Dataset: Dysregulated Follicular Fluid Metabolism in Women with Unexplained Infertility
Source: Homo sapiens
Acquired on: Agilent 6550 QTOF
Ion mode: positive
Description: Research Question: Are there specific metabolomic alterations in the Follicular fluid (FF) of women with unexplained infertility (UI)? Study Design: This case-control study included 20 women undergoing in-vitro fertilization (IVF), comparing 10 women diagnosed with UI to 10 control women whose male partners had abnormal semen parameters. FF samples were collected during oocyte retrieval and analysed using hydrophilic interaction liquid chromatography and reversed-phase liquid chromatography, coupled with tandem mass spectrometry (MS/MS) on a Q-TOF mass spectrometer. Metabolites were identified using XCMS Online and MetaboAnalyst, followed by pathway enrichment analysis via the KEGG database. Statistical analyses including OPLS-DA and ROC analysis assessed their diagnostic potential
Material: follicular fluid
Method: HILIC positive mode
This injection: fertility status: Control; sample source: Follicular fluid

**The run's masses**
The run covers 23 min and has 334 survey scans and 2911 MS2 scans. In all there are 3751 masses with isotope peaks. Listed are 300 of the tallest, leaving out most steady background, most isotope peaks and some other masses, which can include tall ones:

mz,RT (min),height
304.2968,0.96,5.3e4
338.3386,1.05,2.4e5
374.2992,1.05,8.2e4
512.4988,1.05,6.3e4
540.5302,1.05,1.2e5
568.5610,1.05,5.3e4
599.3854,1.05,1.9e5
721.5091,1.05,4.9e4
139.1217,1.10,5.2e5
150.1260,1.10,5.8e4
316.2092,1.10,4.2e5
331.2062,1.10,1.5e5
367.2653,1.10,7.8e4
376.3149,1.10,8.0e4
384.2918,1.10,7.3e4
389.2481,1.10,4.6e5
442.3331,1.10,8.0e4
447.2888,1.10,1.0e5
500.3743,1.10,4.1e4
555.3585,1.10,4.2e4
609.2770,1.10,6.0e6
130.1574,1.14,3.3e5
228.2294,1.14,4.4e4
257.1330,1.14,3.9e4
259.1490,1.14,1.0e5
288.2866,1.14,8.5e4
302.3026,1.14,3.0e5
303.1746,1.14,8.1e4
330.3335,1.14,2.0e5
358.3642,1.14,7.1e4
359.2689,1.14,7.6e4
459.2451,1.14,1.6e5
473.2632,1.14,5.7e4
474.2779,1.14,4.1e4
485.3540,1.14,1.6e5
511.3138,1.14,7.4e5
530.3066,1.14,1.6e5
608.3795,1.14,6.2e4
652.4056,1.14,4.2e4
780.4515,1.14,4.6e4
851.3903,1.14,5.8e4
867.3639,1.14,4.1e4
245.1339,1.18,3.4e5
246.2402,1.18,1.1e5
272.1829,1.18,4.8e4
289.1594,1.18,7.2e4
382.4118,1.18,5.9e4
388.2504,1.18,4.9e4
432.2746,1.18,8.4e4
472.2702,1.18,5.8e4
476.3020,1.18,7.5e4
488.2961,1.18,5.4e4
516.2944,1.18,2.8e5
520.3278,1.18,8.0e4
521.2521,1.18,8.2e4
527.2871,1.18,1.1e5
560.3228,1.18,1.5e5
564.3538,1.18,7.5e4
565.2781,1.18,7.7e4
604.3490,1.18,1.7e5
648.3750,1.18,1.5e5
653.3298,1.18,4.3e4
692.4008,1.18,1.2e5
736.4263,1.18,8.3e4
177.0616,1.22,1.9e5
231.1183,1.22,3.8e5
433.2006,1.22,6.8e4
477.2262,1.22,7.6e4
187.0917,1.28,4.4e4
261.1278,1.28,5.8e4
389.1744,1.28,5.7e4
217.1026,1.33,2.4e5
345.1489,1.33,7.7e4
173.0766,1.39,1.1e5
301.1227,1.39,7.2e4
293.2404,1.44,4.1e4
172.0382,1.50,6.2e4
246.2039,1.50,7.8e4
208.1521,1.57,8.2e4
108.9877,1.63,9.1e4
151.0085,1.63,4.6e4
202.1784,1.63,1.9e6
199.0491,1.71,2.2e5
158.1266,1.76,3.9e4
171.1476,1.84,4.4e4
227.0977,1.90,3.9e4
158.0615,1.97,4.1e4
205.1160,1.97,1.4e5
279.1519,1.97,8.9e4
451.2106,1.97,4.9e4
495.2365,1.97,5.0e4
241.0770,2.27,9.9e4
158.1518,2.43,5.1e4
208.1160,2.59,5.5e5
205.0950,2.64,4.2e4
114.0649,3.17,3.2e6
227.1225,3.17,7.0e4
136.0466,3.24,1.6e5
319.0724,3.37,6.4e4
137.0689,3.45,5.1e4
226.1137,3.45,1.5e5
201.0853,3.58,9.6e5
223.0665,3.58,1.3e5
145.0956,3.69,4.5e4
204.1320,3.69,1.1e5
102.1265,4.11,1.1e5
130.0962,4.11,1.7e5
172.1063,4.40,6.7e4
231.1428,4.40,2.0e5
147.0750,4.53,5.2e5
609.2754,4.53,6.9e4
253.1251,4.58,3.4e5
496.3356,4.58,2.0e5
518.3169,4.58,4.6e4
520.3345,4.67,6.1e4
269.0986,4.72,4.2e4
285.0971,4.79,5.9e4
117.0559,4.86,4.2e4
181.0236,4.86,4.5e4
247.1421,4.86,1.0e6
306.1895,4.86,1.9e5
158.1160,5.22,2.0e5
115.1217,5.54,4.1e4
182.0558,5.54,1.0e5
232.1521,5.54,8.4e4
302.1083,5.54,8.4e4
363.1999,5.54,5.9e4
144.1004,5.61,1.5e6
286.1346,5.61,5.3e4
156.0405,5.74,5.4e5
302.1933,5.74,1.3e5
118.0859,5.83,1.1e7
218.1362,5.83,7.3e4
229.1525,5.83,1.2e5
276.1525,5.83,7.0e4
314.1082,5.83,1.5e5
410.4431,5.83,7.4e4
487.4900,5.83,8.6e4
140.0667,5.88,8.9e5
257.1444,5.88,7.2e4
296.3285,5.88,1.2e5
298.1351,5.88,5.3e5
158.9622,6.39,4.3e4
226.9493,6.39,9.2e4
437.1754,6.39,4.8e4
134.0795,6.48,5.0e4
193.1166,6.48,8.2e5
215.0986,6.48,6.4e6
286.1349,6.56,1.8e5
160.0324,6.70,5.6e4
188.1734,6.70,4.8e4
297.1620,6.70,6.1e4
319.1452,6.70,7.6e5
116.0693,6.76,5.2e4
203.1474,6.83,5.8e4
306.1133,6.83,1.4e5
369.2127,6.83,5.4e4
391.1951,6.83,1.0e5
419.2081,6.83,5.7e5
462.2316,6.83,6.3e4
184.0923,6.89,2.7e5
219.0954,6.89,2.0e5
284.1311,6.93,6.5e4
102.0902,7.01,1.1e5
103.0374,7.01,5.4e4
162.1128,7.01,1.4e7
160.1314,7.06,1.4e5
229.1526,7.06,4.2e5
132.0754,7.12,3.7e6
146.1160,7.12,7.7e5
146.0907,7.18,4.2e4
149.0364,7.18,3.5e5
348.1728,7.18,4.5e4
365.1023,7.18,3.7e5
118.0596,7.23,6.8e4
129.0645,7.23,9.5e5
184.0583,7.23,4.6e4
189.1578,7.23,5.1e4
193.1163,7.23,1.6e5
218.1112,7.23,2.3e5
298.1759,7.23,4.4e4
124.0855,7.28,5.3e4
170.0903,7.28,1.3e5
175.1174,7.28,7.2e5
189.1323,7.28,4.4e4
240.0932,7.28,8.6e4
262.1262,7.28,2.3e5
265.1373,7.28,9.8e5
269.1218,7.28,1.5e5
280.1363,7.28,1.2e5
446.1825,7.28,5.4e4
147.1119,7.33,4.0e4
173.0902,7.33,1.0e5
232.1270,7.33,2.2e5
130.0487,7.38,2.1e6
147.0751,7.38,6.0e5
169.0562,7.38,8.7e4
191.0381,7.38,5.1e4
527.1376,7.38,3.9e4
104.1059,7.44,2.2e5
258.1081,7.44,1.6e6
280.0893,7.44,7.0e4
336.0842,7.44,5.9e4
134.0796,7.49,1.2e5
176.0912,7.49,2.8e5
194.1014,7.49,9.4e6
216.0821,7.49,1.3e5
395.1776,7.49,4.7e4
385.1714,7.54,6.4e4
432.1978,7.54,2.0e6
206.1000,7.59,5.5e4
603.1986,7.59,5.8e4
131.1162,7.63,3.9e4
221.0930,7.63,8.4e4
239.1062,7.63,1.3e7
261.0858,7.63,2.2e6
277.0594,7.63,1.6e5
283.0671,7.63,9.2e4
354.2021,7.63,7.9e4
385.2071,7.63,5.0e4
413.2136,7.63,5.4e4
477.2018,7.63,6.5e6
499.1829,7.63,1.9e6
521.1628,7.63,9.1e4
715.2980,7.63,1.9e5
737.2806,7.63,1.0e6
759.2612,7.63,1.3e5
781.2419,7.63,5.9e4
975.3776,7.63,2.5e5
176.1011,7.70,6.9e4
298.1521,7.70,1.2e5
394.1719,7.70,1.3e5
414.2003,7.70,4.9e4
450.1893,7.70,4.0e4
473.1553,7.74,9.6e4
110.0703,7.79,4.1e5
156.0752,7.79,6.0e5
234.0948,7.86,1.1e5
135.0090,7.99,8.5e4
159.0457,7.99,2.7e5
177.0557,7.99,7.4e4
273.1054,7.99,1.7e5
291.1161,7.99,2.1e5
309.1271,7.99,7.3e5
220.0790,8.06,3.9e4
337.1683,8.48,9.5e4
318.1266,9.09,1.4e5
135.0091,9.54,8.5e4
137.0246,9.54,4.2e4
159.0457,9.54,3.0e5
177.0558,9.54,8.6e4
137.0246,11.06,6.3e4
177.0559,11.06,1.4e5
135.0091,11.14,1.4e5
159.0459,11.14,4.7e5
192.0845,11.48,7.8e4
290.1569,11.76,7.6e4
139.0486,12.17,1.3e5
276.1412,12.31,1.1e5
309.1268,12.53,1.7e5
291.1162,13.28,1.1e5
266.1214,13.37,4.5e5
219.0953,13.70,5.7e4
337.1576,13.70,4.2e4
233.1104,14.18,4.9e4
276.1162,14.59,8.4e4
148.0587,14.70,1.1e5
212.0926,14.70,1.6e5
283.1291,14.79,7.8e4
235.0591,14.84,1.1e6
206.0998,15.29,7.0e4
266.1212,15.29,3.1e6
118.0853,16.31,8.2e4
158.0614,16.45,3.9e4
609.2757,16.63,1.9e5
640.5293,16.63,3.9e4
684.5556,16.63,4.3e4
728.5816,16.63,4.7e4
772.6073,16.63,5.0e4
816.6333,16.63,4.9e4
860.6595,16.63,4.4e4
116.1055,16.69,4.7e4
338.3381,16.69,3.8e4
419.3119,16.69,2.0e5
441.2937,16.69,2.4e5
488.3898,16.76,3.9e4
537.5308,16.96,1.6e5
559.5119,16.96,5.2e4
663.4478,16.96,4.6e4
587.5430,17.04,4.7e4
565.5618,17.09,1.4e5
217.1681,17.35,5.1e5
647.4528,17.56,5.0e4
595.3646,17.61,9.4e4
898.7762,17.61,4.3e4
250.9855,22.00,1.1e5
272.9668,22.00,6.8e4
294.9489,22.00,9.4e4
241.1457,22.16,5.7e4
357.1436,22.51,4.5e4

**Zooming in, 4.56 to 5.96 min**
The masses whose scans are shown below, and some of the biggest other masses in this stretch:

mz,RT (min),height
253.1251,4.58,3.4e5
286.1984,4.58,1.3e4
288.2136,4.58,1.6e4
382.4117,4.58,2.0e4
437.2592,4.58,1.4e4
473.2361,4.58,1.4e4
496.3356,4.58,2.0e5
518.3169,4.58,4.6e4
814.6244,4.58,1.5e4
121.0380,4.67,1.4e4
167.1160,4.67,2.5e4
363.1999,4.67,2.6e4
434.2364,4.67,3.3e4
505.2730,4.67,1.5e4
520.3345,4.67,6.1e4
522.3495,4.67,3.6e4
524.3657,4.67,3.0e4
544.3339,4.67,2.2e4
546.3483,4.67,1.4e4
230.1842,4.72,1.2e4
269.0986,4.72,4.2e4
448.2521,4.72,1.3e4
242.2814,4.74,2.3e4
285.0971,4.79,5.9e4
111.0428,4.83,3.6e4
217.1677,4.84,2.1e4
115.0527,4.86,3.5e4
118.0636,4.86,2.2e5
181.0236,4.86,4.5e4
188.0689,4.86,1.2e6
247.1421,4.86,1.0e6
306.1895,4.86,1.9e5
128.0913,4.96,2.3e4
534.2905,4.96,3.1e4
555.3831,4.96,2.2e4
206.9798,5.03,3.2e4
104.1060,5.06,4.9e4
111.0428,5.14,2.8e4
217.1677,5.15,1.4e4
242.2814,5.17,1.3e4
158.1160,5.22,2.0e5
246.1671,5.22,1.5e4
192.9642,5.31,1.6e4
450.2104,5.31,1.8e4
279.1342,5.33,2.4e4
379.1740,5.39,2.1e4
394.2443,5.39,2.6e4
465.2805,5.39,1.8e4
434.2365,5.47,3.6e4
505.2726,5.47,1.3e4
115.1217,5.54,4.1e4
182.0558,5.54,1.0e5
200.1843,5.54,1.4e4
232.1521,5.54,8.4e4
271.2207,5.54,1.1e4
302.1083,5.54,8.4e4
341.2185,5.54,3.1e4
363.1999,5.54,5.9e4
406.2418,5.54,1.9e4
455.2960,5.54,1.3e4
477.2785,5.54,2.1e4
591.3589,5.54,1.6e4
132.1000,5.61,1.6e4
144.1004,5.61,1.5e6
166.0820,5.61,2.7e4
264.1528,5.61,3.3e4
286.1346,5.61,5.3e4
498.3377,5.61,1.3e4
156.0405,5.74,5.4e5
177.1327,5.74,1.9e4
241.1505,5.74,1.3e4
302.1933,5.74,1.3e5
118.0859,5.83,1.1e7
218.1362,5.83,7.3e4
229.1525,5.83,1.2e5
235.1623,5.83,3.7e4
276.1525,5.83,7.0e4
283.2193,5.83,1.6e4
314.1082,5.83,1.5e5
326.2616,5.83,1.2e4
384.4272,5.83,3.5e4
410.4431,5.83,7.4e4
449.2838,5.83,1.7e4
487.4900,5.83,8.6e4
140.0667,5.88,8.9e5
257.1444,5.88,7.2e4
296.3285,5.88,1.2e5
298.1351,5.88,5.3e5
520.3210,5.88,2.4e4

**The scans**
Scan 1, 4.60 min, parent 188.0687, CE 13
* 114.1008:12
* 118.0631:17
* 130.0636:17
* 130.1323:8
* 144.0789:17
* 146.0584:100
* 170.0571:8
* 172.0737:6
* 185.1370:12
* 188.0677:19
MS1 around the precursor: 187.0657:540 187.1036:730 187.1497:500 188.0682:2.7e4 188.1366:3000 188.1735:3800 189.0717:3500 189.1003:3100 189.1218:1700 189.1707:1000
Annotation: Fragments: 146.0584 C9H8NO+, 144.0789 C10H10N+, 130.0636 C9H8N+. The ion is C11H10NO2+. Estimated probability 0.98.

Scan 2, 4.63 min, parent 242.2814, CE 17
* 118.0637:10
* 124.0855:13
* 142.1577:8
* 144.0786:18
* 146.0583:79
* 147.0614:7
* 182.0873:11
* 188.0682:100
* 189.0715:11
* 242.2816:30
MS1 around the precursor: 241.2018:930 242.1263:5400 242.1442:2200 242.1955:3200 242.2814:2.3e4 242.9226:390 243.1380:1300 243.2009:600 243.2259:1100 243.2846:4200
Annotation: Best ion formula, uncertain: C16H36N+. A better scan would help confirm this. Some main peaks are unassigned, so the spectrum may be mixed.

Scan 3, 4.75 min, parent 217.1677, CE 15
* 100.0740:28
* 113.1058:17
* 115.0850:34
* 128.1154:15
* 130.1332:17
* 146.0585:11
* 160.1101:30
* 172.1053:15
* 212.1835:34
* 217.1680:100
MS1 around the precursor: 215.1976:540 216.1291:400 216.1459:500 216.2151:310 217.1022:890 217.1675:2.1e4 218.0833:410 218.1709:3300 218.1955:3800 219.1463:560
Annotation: Fragments with one fitting formula: 160.1101 C11H14N+, 113.1058 C6H13N2+. No confident formula. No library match.

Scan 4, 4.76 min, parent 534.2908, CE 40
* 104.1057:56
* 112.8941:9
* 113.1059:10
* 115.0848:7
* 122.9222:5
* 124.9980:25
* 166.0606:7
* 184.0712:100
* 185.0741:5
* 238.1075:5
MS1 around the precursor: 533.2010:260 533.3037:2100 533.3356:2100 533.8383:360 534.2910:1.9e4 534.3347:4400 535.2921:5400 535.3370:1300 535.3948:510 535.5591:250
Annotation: A weak lead: LPC 16:0, C24H50NO7P, [M+K]+. Estimated probability 0.53.

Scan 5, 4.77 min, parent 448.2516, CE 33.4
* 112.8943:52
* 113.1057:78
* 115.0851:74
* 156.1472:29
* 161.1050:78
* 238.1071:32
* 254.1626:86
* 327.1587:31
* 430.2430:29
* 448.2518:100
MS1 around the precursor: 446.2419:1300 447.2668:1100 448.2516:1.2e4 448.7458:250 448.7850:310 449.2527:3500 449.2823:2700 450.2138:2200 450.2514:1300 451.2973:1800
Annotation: Fragments with one fitting formula: 115.0851 C5H11N2O+, 113.1057 C6H13N2+. No confident formula. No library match.

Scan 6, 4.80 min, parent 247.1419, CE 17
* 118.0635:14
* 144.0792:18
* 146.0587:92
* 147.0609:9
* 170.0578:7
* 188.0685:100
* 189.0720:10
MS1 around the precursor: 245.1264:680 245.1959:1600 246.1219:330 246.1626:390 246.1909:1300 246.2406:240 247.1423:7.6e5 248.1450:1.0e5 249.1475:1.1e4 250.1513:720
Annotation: Peaks explained: 188.0685 C11H10NO2+, 146.0587 C9H8NO+. The ion is C14H19N2O2+. Estimated probability 1.00.

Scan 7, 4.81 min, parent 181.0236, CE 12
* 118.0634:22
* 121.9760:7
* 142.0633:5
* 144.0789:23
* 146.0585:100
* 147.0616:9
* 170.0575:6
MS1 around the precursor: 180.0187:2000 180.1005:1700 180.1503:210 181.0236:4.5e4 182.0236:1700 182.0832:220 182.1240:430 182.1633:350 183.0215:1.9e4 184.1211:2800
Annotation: No confident formula. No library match.

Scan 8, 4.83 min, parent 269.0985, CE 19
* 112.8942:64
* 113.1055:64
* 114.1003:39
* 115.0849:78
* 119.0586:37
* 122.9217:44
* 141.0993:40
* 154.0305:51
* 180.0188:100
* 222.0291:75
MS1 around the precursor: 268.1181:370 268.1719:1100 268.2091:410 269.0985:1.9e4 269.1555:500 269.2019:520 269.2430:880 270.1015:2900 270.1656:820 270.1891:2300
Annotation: Fragments with one fitting formula: 119.0586 C7H7N2+, 115.0849 C5H11N2O+, 113.1055 C6H13N2+. No confident formula. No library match.

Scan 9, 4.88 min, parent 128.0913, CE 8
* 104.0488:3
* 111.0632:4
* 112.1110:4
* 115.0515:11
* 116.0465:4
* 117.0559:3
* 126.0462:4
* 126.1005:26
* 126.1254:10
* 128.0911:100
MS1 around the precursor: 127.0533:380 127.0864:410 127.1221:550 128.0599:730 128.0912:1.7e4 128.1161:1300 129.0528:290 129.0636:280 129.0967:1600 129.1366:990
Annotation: No confident formula. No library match.

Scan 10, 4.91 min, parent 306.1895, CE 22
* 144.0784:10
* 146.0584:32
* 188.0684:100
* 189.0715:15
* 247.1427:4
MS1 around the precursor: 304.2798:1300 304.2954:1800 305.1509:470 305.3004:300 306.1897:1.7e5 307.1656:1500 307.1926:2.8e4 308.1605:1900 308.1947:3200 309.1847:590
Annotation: No confident formula. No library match.

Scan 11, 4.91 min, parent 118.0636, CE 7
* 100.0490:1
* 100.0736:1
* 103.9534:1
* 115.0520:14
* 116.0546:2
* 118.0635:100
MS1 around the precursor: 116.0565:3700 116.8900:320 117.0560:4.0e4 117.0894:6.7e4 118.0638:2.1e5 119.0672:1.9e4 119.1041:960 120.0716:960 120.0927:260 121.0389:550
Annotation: Comes out with scan 6, whose fragments include this mass, so it may be a piece broken off in the ion source. Going by this scan only: The ion is C8H8N+. May be an in-source fragment.

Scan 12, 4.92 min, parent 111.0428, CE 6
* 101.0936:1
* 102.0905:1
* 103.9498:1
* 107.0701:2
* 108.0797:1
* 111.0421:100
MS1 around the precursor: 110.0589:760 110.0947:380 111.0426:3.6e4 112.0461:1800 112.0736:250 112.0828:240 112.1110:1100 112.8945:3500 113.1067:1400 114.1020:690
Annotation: Best ion formula, uncertain: C6H7O2+. May be an in-source fragment.

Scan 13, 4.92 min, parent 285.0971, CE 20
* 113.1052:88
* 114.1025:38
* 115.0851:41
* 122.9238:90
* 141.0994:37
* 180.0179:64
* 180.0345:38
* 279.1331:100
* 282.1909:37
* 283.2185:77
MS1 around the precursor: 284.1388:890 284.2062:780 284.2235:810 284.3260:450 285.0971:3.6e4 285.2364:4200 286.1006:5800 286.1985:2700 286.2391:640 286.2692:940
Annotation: The ion is C14H18KN2O2+. Another ion of the same compound would help confirm this. Some main peaks are unassigned, so the spectrum may be mixed.

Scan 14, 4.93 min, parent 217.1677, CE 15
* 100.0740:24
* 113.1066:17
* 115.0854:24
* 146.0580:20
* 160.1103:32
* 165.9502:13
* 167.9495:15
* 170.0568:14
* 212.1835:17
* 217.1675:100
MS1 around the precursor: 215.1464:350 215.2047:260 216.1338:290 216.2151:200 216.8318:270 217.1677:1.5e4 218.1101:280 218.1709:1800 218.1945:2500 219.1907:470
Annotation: Fragments with one fitting formula: 160.1103 C11H14N+, 113.1066 C6H13N2+. No confident formula. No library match.

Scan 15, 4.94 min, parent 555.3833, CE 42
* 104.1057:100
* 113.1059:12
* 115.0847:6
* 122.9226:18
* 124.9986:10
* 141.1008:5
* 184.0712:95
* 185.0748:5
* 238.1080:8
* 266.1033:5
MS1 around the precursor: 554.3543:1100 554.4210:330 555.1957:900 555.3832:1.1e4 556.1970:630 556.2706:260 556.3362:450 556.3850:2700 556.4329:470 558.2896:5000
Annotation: Fragments with one fitting formula: 113.1059 C6H13N2+, 104.1057 C5H14NO+. No confident formula. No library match.

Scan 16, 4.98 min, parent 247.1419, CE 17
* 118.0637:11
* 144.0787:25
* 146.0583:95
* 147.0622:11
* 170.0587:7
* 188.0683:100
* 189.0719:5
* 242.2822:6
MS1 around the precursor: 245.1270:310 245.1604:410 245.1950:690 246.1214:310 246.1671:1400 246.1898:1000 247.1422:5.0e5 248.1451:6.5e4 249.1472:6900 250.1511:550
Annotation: Fragments: 188.0683 C11H10NO2+, 146.0583 C9H8NO+, 144.0787 C10H10N+, 118.0637 C8H8N+. The ion is C14H19N2O2+. Estimated probability 1.00. Class: Carboxylic acids and derivatives.

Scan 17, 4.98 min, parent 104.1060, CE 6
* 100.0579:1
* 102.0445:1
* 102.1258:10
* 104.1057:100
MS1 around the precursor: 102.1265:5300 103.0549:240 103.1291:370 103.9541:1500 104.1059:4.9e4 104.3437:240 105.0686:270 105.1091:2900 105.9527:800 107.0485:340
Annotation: Best ion formula, uncertain: C5H14NO+. May be an in-source fragment.

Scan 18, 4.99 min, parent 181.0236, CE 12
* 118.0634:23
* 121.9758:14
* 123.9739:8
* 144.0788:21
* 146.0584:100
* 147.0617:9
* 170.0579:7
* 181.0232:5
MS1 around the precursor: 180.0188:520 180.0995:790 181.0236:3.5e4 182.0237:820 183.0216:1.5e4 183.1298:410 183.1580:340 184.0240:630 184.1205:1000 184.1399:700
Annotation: No confident formula. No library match.

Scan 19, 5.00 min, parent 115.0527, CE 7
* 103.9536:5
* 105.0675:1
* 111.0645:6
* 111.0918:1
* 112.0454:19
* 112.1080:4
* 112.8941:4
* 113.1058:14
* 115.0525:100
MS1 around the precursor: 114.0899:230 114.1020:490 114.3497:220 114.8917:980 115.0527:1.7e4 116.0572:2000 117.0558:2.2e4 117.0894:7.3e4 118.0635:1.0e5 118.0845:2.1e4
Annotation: Best ion formula, uncertain: C9H7+. May be an in-source fragment.

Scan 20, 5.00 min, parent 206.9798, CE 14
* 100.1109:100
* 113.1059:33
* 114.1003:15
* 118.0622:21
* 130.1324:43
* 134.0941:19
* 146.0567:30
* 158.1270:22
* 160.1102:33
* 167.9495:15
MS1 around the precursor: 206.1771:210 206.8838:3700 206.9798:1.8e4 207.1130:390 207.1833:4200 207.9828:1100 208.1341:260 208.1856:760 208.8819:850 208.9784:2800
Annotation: No confident formula. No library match.

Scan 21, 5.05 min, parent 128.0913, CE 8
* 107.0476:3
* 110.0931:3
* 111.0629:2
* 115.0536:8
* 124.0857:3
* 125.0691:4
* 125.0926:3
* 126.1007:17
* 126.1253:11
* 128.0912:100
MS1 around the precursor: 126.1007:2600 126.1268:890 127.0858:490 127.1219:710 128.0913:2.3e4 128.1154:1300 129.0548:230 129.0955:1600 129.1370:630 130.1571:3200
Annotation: No confident formula. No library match.

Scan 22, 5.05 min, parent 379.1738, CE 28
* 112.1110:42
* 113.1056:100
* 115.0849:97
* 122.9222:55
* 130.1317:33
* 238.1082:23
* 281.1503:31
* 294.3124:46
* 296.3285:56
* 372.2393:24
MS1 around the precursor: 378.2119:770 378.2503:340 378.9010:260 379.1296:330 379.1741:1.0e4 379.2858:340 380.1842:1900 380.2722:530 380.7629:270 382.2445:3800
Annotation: Fragments with one fitting formula: 115.0849 C5H11N2O+, 113.1056 C6H13N2+, 112.1110 C7H14N+. No confident formula. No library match.

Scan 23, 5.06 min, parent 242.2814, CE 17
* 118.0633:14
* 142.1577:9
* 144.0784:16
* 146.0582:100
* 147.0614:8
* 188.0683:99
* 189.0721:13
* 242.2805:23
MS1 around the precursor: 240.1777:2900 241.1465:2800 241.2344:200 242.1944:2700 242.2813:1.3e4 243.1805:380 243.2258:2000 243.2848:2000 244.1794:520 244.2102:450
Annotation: Best ion formula, uncertain: C16H36N+. This spectrum alone may not be enough to confirm it. Some main peaks are unassigned, so the spectrum may be mixed.

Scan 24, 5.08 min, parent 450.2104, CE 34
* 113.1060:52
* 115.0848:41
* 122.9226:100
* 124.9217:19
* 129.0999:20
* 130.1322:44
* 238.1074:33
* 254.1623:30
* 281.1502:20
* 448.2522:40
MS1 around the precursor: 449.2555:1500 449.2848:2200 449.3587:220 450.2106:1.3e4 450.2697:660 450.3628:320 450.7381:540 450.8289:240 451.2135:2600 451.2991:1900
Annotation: Fragments with one fitting formula: 130.1322 C6H16N3+, 115.0848 C5H11N2O+, 113.1060 C6H13N2+. No confident formula. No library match.

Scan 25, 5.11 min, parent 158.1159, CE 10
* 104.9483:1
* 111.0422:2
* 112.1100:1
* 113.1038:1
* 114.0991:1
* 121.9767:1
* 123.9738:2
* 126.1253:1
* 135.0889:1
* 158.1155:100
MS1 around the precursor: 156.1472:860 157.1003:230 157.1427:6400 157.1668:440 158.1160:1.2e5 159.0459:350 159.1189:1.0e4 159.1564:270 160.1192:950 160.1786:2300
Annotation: Losses from the precursor: CH2O2 to 112.1100. The ion is C8H16NO2+. A better scan would help confirm this.

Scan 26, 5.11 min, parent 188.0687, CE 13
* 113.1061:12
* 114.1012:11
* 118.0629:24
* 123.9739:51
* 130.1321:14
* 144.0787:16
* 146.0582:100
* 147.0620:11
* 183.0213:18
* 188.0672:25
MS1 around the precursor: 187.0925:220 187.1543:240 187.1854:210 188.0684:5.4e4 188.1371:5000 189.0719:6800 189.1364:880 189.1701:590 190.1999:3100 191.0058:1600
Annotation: This mass peaks at the same time as that of scan 6, whose fragments include this mass, so it may be a piece broken off in the ion source. From this scan alone: Losses from the precursor: C2H2O to 146.0582, CO2 to 144.0787. Assigned product ions: 146.0582 C9H8NO+, 144.0787 C10H10N+. The ion is C11H10NO2+.

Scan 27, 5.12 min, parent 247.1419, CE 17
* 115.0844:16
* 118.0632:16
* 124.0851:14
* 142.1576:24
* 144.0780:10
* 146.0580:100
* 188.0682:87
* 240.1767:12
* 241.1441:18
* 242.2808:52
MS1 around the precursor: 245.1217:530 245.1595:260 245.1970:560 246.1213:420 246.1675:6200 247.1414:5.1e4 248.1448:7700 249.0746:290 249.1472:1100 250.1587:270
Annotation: Losses from the precursor: C3H9N to 188.0682. The ion is C14H19N2O2+. Estimated probability 0.98. Class: Carboxylic acids and derivatives. A better scan would help confirm this.

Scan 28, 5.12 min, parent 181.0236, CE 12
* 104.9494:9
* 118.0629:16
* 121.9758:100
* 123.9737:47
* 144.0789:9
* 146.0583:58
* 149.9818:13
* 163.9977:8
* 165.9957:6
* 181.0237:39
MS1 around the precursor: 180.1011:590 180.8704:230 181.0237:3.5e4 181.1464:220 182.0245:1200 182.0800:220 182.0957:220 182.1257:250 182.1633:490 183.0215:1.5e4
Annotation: Losses from the precursor: CH5N to 149.9818. No confident formula. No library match.

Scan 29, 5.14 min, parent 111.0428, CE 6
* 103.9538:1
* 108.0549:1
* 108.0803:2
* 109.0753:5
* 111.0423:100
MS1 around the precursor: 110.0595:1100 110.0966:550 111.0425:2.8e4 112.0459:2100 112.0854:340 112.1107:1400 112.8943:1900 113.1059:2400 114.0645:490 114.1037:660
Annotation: Best ion formula, uncertain: C6H7O2+. May be an in-source fragment.

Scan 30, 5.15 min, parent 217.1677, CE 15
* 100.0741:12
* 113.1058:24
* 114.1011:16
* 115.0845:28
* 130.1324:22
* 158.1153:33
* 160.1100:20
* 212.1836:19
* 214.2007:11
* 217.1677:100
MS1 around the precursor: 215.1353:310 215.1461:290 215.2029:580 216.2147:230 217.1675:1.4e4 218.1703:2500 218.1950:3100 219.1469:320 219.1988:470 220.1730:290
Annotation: Fragments with one fitting formula: 160.1100 C11H14N+, 113.1058 C6H13N2+. No confident formula. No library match.

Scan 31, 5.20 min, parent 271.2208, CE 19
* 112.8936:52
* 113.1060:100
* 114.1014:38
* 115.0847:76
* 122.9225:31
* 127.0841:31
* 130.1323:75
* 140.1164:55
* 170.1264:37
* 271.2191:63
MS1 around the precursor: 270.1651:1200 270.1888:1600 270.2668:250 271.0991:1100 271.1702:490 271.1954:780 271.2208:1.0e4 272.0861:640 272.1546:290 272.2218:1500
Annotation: Fragments with one fitting formula: 140.1164 C7H14N3+, 130.1323 C6H16N3+, 113.1060 C6H13N2+. No confident formula. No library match.

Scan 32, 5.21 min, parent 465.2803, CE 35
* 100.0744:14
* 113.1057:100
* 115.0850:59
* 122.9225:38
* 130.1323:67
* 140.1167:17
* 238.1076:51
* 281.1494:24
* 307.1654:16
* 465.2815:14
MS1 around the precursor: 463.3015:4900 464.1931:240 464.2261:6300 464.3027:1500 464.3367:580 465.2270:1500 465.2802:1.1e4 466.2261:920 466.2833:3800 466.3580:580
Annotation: Fragments with one fitting formula: 140.1167 C7H14N3+, 130.1323 C6H16N3+, 115.0850 C5H11N2O+, 113.1057 C6H13N2+. No confident formula. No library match.

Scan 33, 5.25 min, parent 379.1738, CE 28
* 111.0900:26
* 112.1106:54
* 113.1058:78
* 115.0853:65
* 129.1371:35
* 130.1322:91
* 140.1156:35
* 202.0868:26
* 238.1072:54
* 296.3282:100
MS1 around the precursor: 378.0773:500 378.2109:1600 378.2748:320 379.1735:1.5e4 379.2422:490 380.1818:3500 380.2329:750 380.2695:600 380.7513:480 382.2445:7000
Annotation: Fragments with one fitting formula: 130.1322 C6H16N3+, 129.1371 C7H17N2+, 115.0853 C5H11N2O+, 113.1058 C6H13N2+, 112.1106 C7H14N+. No confident formula. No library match.

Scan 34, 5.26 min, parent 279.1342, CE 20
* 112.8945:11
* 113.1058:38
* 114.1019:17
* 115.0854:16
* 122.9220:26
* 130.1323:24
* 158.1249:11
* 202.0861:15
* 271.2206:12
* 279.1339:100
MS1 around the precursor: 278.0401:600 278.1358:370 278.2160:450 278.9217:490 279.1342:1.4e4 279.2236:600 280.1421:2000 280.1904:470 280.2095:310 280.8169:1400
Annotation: Fragments with one fitting formula: 115.0854 C5H11N2O+, 113.1058 C6H13N2+. No confident formula. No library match.

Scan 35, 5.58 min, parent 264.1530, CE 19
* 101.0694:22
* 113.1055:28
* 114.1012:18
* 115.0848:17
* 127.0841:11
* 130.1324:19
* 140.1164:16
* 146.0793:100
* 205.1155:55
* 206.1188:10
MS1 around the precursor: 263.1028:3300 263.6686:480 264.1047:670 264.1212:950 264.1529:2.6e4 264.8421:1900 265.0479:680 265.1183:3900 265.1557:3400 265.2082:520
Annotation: Fragments with one fitting formula: 146.0793 C6H12NO3+, 130.1324 C6H16N3+, 114.1012 C5H12N3+, 113.1055 C6H13N2+, 101.0694 C4H9N2O+. Tentative formulas, best first: C10H22N3O5+, score 0.45. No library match.

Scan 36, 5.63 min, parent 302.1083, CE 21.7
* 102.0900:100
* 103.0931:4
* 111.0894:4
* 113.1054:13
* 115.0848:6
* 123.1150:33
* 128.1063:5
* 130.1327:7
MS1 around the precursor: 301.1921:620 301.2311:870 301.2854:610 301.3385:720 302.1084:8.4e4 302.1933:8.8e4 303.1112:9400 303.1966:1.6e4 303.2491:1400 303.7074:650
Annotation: Fragments with one fitting formula: 130.1327 C6H16N3+, 123.1150 C9H15+, 115.0848 C5H11N2O+. Tentative formulas, best first: C11H20N5OS2+, score 0.31. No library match. The spectrum may be mixed.

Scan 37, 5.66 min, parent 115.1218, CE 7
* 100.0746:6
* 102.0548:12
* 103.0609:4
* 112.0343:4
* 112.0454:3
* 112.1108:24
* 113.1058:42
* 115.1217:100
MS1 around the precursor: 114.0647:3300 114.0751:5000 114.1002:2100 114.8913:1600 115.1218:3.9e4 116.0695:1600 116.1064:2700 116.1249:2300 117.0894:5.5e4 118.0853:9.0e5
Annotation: Likely formula C6H14N2 ([M+H]+, ion C6H15N2+).

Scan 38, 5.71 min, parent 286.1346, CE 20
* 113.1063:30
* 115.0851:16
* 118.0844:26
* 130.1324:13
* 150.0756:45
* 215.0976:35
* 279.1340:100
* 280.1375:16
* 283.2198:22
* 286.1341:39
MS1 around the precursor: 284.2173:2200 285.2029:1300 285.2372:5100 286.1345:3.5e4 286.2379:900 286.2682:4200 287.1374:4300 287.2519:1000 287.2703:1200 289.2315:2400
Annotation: Fragments with one fitting formula: 130.1324 C6H16N3+, 118.0844 C5H12NO2+, 115.0851 C5H11N2O+, 113.1063 C6H13N2+. No confident formula. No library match.

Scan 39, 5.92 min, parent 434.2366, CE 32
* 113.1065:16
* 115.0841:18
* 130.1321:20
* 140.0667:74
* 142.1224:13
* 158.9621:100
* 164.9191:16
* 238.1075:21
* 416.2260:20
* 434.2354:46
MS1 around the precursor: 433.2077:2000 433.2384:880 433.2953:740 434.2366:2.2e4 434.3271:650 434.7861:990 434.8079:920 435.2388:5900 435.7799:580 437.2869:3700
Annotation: Losses from the precursor: H2O to 416.2260. Fragments with one fitting formula: 142.1224 C8H16NO+, 130.1321 C6H16N3+, 113.1065 C6H13N2+. No confident formula. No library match.

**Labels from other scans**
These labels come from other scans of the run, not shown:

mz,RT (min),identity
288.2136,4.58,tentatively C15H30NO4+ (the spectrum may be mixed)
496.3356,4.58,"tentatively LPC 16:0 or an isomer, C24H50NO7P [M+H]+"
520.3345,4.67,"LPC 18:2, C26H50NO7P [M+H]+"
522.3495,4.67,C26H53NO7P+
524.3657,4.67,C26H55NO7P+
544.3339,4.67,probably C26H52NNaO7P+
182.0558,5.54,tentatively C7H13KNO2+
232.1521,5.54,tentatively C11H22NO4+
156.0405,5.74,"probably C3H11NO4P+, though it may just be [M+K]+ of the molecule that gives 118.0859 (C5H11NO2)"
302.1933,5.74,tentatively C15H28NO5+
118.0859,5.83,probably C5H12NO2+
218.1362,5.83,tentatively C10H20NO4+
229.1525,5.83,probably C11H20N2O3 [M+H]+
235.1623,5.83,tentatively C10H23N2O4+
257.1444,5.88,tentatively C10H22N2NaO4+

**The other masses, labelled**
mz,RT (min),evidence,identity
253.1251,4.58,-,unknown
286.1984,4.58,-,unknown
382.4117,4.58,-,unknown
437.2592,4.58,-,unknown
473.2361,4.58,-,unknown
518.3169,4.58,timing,probably [M+Na]+ of the molecule that gives 496.3356 (tentatively LPC 16:0 or an isomer)
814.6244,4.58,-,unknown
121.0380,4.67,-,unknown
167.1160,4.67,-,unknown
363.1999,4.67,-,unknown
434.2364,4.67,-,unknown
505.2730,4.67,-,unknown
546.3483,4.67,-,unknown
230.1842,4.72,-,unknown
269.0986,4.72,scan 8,unknown
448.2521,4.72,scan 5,unknown
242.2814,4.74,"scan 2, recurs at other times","tentatively C16H36N+ (the spectrum may be mixed) (perhaps background, or a peak's tail)"
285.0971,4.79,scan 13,probably C14H18KN2O2+ (the spectrum may be mixed)
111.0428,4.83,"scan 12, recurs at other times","tentatively C6H7O2+ (perhaps background, or a peak's tail)"
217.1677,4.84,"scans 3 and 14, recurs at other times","unknown (perhaps background, or a peak's tail)"
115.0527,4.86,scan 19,tentatively C9H7+
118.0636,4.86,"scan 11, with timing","C8H8N+, probably an in-source fragment of the molecule that gives 247.1421 (C14H19N2O2+)"
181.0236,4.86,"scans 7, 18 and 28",unknown
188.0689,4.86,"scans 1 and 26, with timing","C11H10NO2+, probably an in-source fragment of the molecule that gives 247.1421 (C14H19N2O2+)"
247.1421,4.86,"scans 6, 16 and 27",C14H19N2O2+
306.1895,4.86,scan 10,unknown
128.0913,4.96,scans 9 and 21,unknown
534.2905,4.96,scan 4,"tentatively LPC 16:0, C24H50NO7P [M+K]+"
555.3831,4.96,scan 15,unknown
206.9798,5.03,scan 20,unknown
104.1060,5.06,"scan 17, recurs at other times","tentatively C5H14NO+ (perhaps background, or a peak's tail)"
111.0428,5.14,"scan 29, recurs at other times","tentatively C6H7O2+ (perhaps background, or a peak's tail)"
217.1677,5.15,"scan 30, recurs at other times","unknown (perhaps background, or a peak's tail)"
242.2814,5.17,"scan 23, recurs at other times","tentatively C16H36N+ (the spectrum may be mixed) (perhaps background, or a peak's tail)"
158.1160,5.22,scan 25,probably C8H16NO2+
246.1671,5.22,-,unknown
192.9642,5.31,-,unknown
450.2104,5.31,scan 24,unknown
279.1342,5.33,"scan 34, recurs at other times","unknown (perhaps background, or a peak's tail)"
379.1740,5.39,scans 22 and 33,unknown
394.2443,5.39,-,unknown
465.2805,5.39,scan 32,unknown
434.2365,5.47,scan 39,unknown
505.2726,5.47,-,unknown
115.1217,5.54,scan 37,probably C6H14N2 [M+H]+
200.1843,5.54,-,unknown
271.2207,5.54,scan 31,unknown
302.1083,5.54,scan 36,unknown
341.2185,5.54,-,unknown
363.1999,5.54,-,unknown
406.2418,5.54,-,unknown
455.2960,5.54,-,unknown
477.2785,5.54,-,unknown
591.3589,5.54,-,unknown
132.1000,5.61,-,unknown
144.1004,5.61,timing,probably [M+H]+ of the molecule that gives 182.0558 (tentatively C7H13NO2)
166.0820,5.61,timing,probably [M+Na]+ of the molecule that gives 182.0558 (tentatively C7H13NO2)
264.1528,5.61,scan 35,unknown
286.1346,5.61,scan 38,unknown
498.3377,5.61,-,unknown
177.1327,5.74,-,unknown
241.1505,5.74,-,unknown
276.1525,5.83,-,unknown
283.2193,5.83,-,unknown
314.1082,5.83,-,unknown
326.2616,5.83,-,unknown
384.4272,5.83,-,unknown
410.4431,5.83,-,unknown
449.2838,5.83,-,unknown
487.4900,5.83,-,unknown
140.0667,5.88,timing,probably [M+Na]+ of the molecule that gives 118.0859 (C5H11NO2)
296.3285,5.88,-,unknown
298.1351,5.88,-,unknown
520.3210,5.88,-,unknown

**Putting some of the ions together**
- At 4.58 min, 2 masses probably come from one molecule, tentatively LPC 16:0 or an isomer (C24H50NO7P): 496.3356 [M+H]+ and 518.3169 [M+Na]+.
- At 5.54 min, 3 masses probably come from one molecule, C7H13NO2: 182.0558 [M+K]+, 144.1004 [M+H]+ and 166.0820 [M+Na]+.
- At 5.83 min, 2 masses probably come from one molecule, C5H11NO2: 118.0859 [M+H]+ and 140.0667 [M+Na]+.